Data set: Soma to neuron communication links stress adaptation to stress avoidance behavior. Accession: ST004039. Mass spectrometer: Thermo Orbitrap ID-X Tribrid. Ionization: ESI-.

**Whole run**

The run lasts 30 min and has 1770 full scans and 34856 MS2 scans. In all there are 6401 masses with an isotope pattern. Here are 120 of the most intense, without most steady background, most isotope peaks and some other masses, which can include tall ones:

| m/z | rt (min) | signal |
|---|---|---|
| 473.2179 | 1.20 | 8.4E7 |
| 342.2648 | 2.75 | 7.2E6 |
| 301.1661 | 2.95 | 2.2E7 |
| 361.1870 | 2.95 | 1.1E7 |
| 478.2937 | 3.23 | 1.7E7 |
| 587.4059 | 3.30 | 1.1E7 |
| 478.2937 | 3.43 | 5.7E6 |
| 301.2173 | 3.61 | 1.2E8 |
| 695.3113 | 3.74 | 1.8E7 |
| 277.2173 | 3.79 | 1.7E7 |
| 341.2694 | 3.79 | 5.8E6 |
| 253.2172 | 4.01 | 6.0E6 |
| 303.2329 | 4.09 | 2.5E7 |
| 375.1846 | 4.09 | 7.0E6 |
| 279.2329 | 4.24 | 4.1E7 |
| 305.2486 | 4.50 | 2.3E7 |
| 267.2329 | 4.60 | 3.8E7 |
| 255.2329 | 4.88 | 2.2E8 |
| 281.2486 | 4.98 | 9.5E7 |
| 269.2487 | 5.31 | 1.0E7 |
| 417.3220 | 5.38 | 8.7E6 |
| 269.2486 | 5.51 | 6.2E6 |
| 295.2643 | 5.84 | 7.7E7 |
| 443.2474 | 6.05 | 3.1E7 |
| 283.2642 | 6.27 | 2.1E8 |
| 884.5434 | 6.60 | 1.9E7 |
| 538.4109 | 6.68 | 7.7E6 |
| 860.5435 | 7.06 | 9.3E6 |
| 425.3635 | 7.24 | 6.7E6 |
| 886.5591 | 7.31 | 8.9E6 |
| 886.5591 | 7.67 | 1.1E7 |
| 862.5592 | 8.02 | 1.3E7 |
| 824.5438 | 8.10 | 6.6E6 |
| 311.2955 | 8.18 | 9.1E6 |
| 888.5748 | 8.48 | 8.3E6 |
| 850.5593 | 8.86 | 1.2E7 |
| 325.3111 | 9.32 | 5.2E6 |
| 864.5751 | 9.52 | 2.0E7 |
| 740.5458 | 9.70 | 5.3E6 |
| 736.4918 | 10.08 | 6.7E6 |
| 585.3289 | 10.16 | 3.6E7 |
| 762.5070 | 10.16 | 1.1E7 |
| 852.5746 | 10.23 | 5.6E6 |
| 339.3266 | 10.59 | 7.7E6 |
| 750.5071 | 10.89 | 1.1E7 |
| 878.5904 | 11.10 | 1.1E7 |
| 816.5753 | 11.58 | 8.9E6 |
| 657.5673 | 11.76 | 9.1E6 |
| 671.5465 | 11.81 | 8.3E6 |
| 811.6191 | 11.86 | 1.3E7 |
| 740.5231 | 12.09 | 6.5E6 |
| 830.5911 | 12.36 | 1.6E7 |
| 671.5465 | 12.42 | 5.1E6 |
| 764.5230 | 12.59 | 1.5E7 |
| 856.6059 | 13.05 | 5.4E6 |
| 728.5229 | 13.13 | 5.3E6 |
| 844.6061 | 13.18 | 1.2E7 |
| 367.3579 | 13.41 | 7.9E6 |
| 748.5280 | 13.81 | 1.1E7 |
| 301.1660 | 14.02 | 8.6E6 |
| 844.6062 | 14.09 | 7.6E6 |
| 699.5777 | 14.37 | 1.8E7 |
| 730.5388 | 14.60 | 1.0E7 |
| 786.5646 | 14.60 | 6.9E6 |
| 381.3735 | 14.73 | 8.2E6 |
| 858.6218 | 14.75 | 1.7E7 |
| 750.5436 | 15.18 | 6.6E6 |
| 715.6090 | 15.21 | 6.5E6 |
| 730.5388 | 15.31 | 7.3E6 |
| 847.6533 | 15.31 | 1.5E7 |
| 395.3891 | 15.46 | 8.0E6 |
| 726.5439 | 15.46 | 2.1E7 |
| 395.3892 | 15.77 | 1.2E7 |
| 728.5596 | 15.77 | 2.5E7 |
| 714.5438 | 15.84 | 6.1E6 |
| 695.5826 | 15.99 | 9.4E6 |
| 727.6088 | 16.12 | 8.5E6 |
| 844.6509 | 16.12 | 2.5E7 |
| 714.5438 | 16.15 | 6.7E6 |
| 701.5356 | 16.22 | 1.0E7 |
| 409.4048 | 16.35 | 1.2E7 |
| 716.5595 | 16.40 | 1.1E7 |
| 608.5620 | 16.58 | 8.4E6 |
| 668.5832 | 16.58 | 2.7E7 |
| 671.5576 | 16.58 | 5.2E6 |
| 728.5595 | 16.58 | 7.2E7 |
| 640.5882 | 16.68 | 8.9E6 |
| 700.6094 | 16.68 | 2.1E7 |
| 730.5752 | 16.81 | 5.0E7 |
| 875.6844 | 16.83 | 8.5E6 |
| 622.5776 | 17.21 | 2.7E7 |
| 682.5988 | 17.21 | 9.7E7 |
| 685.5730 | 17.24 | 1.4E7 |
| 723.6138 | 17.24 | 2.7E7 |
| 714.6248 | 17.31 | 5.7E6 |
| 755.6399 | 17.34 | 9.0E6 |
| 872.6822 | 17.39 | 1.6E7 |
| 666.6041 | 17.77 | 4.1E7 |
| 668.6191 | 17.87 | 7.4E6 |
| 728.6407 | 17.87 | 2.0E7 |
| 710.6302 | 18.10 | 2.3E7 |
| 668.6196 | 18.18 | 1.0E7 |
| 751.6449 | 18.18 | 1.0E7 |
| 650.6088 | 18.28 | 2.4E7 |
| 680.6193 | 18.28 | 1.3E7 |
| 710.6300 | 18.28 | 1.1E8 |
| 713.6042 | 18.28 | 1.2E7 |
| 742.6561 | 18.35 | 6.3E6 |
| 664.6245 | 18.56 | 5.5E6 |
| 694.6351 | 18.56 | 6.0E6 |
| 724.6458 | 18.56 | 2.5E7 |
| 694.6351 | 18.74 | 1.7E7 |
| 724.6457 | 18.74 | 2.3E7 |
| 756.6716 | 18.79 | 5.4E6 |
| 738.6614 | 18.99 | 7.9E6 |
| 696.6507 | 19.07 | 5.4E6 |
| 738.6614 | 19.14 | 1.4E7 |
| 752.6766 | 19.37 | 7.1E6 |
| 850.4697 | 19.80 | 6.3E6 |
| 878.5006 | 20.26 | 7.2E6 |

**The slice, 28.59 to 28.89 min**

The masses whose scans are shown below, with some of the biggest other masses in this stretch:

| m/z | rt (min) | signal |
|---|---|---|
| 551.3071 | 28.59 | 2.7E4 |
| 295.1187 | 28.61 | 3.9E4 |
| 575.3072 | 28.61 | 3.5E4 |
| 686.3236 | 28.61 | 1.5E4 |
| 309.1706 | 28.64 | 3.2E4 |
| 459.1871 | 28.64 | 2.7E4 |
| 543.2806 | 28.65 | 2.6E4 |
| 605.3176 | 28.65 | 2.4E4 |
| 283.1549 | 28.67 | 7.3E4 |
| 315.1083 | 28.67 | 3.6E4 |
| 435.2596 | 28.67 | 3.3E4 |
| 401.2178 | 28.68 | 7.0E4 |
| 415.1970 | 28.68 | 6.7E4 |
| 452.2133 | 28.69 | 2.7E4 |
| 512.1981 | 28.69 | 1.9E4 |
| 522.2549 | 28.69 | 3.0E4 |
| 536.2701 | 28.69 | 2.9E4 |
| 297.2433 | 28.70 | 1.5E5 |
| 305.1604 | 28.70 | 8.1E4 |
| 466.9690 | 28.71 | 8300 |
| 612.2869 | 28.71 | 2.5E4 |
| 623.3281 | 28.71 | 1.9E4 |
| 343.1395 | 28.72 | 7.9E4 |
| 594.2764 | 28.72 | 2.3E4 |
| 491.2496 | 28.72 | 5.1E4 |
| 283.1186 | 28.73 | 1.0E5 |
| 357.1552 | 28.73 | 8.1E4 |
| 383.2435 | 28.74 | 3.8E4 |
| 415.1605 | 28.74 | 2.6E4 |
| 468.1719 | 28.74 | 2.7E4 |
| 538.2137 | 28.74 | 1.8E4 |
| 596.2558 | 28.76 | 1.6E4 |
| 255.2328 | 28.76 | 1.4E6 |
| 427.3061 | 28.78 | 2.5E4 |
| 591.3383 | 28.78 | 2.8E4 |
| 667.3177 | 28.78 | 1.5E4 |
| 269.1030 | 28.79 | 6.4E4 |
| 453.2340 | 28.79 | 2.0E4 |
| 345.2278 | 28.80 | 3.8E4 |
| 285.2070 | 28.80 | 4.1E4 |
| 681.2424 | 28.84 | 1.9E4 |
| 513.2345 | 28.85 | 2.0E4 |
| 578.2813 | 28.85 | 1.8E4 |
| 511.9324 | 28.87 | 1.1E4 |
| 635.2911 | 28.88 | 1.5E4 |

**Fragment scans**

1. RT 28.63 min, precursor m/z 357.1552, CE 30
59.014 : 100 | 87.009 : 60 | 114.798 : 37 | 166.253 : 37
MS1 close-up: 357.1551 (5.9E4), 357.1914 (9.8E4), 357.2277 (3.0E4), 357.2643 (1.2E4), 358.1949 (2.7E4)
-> The ion is C17H25O8-. Estimated probability 0.97. The spectrum may be mixed.
Peak formulas, by exact mass:
  m/z 87.009 C3H3O3-
  m/z 59.014 C2H3O2-

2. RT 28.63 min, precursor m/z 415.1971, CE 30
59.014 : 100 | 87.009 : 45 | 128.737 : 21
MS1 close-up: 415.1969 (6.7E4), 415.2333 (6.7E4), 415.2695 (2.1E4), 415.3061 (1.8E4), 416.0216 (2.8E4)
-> The ion is C20H31O9-. This scan alone may not settle the call. Estimated probability 0.94. The spectrum may be mixed.
Peak formulas, by exact mass:
  m/z 87.009 C3H3O3-
  m/z 59.014 C2H3O2-

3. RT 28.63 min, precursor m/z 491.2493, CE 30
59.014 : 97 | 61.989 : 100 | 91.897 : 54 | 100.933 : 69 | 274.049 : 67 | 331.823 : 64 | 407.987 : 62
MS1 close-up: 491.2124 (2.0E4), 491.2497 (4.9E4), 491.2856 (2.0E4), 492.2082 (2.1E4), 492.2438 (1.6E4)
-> Tentative composition C23H39O11-. This ion alone may not settle the call. Much of the strong signal is not assigned to this ion. The spectrum may be mixed.

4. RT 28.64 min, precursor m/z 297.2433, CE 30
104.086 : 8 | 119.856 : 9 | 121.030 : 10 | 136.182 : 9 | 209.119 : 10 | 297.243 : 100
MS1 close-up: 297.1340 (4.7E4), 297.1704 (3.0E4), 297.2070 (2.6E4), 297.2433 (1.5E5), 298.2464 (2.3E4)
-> Tentative composition C18H33O3-. The spectrum may be mixed.

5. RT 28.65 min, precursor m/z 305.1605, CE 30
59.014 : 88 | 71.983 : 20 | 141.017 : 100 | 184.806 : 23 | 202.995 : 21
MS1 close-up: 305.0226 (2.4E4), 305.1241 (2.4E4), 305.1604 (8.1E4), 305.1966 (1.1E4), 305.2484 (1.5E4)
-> The ion is C14H25O7-. This ion alone may not settle the call. Much of the strong signal is not assigned to this ion.

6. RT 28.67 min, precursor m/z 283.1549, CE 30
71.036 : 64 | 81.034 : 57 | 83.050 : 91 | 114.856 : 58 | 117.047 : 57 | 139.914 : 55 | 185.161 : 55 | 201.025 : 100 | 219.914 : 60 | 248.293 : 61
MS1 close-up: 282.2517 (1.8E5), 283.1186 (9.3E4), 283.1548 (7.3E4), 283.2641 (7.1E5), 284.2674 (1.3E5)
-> Tentative composition C15H23O5-. This scan alone may not settle the call. The spectrum may be mixed.

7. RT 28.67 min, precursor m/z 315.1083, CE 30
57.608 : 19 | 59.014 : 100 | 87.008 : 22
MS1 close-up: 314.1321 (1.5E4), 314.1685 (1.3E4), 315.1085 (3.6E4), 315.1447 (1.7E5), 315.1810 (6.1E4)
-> Tentative composition C14H19O8-. Estimated probability 0.62. The spectrum may be mixed.
Peak formulas, by exact mass:
  m/z 87.008 C3H3O3-
  m/z 59.014 C2H3O2-

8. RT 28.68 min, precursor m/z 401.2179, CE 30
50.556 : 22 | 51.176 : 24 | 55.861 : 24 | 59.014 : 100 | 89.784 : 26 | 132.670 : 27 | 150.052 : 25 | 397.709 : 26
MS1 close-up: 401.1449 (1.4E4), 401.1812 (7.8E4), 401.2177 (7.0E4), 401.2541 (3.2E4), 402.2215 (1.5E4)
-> Tentative composition C20H33O8-. Much of the strong signal is not assigned to this ion. The spectrum may be mixed.

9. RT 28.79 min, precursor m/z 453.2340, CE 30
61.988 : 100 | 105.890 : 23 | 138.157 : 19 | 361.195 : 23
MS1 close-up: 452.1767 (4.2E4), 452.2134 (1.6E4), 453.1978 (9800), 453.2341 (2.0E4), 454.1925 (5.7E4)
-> Tentative composition C20H37O11-. This ion alone may not settle the call. Much of the strong signal is not assigned to this ion. The spectrum may be mixed.

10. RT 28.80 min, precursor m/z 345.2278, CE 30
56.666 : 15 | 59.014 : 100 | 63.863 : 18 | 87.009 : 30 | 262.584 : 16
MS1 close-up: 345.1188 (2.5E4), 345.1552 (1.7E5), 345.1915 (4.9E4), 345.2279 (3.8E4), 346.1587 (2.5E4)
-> The ion is C18H33O6-. Estimated probability 0.98. The spectrum may be mixed.
Peak formulas, by exact mass:
  m/z 87.009 C3H3O3-
  m/z 59.014 C2H3O2-

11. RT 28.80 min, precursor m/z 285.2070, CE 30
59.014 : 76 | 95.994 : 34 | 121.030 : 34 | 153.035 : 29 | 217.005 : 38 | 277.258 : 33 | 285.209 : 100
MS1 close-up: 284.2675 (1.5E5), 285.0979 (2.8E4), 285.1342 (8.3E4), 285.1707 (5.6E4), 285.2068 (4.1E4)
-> Tentative composition C16H29O4-. The spectrum may be mixed.

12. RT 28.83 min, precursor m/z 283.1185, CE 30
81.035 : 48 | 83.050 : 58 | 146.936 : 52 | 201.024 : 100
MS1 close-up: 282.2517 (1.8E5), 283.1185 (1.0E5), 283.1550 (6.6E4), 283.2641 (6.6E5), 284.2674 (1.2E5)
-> Tentative composition C14H19O6-. The spectrum may be mixed.

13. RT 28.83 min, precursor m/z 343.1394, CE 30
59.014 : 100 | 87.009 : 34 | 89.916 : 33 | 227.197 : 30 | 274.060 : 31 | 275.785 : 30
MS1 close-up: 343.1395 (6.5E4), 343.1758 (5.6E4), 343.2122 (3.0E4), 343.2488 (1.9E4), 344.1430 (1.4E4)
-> Tentative composition C16H23O8-. This scan alone may not settle the call. Estimated probability 0.86. The spectrum may be mixed.
Peak formulas, by exact mass:
  m/z 87.009 C3H3O3-
  m/z 59.014 C2H3O2-

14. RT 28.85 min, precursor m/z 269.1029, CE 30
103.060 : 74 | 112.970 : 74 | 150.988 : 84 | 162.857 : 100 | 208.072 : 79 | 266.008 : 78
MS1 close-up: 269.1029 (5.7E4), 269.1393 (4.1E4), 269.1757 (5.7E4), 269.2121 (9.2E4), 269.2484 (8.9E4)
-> Tentative composition C13H17O6-. This scan alone may not settle the call. The spectrum may be mixed.

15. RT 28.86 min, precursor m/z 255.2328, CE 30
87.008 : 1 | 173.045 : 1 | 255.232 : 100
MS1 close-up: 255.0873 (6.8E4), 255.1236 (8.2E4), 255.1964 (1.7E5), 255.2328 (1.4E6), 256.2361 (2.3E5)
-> Tentative composition C16H31O2-. This scan alone may not settle the call.

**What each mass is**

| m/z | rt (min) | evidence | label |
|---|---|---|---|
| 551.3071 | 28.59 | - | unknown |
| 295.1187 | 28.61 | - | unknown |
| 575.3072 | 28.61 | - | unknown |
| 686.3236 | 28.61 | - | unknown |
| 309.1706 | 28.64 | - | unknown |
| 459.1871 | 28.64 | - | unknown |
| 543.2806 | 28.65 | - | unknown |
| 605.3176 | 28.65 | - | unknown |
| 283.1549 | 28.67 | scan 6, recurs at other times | tentatively C15H23O5- (the spectrum may be mixed) (perhaps background, or a peak's tail) |
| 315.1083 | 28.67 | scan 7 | tentatively C14H19O8- (the spectrum may be mixed) |
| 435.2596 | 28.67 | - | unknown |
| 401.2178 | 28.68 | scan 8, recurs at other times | tentatively C20H33O8- (the spectrum may be mixed) (perhaps background, or a peak's tail) |
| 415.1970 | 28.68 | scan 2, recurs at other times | probably C20H31O9- (the spectrum may be mixed) (perhaps background, or a peak's tail) |
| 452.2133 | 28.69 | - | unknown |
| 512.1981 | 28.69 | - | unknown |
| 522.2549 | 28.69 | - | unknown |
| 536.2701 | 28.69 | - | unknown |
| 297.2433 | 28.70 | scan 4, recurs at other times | tentatively C18H33O3- (the spectrum may be mixed) (perhaps background, or a peak's tail) |
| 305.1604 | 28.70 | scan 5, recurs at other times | probably C14H25O7- (the spectrum may be mixed) (perhaps background, or a peak's tail) |
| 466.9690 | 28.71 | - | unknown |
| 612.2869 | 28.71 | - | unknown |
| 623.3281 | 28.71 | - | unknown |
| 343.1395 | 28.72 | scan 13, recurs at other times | tentatively C16H23O8- (the spectrum may be mixed) (perhaps background, or a peak's tail) |
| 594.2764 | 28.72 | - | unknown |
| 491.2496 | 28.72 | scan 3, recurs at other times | tentatively C23H39O11- (the spectrum may be mixed) (perhaps background, or a peak's tail) |
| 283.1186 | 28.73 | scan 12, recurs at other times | tentatively C14H19O6- (the spectrum may be mixed) (perhaps background, or a peak's tail) |
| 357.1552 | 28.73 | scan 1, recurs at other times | C17H25O8- (the spectrum may be mixed) (perhaps background, or a peak's tail) |
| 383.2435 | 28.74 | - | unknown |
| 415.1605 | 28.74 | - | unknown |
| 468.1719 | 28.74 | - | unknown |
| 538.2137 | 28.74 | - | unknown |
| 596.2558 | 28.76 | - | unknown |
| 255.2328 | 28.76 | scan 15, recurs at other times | tentatively C16H31O2- (perhaps background, or a peak's tail) |
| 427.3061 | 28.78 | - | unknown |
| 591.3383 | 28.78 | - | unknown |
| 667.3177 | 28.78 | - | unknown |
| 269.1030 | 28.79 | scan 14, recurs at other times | tentatively C13H17O6- (the spectrum may be mixed) (perhaps background, or a peak's tail) |
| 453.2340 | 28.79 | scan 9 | tentatively C20H37O11- (the spectrum may be mixed) |
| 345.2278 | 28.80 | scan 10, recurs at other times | C18H33O6- (the spectrum may be mixed) (perhaps background, or a peak's tail) |
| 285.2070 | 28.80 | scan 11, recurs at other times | tentatively C16H29O4- (the spectrum may be mixed) (perhaps background, or a peak's tail) |
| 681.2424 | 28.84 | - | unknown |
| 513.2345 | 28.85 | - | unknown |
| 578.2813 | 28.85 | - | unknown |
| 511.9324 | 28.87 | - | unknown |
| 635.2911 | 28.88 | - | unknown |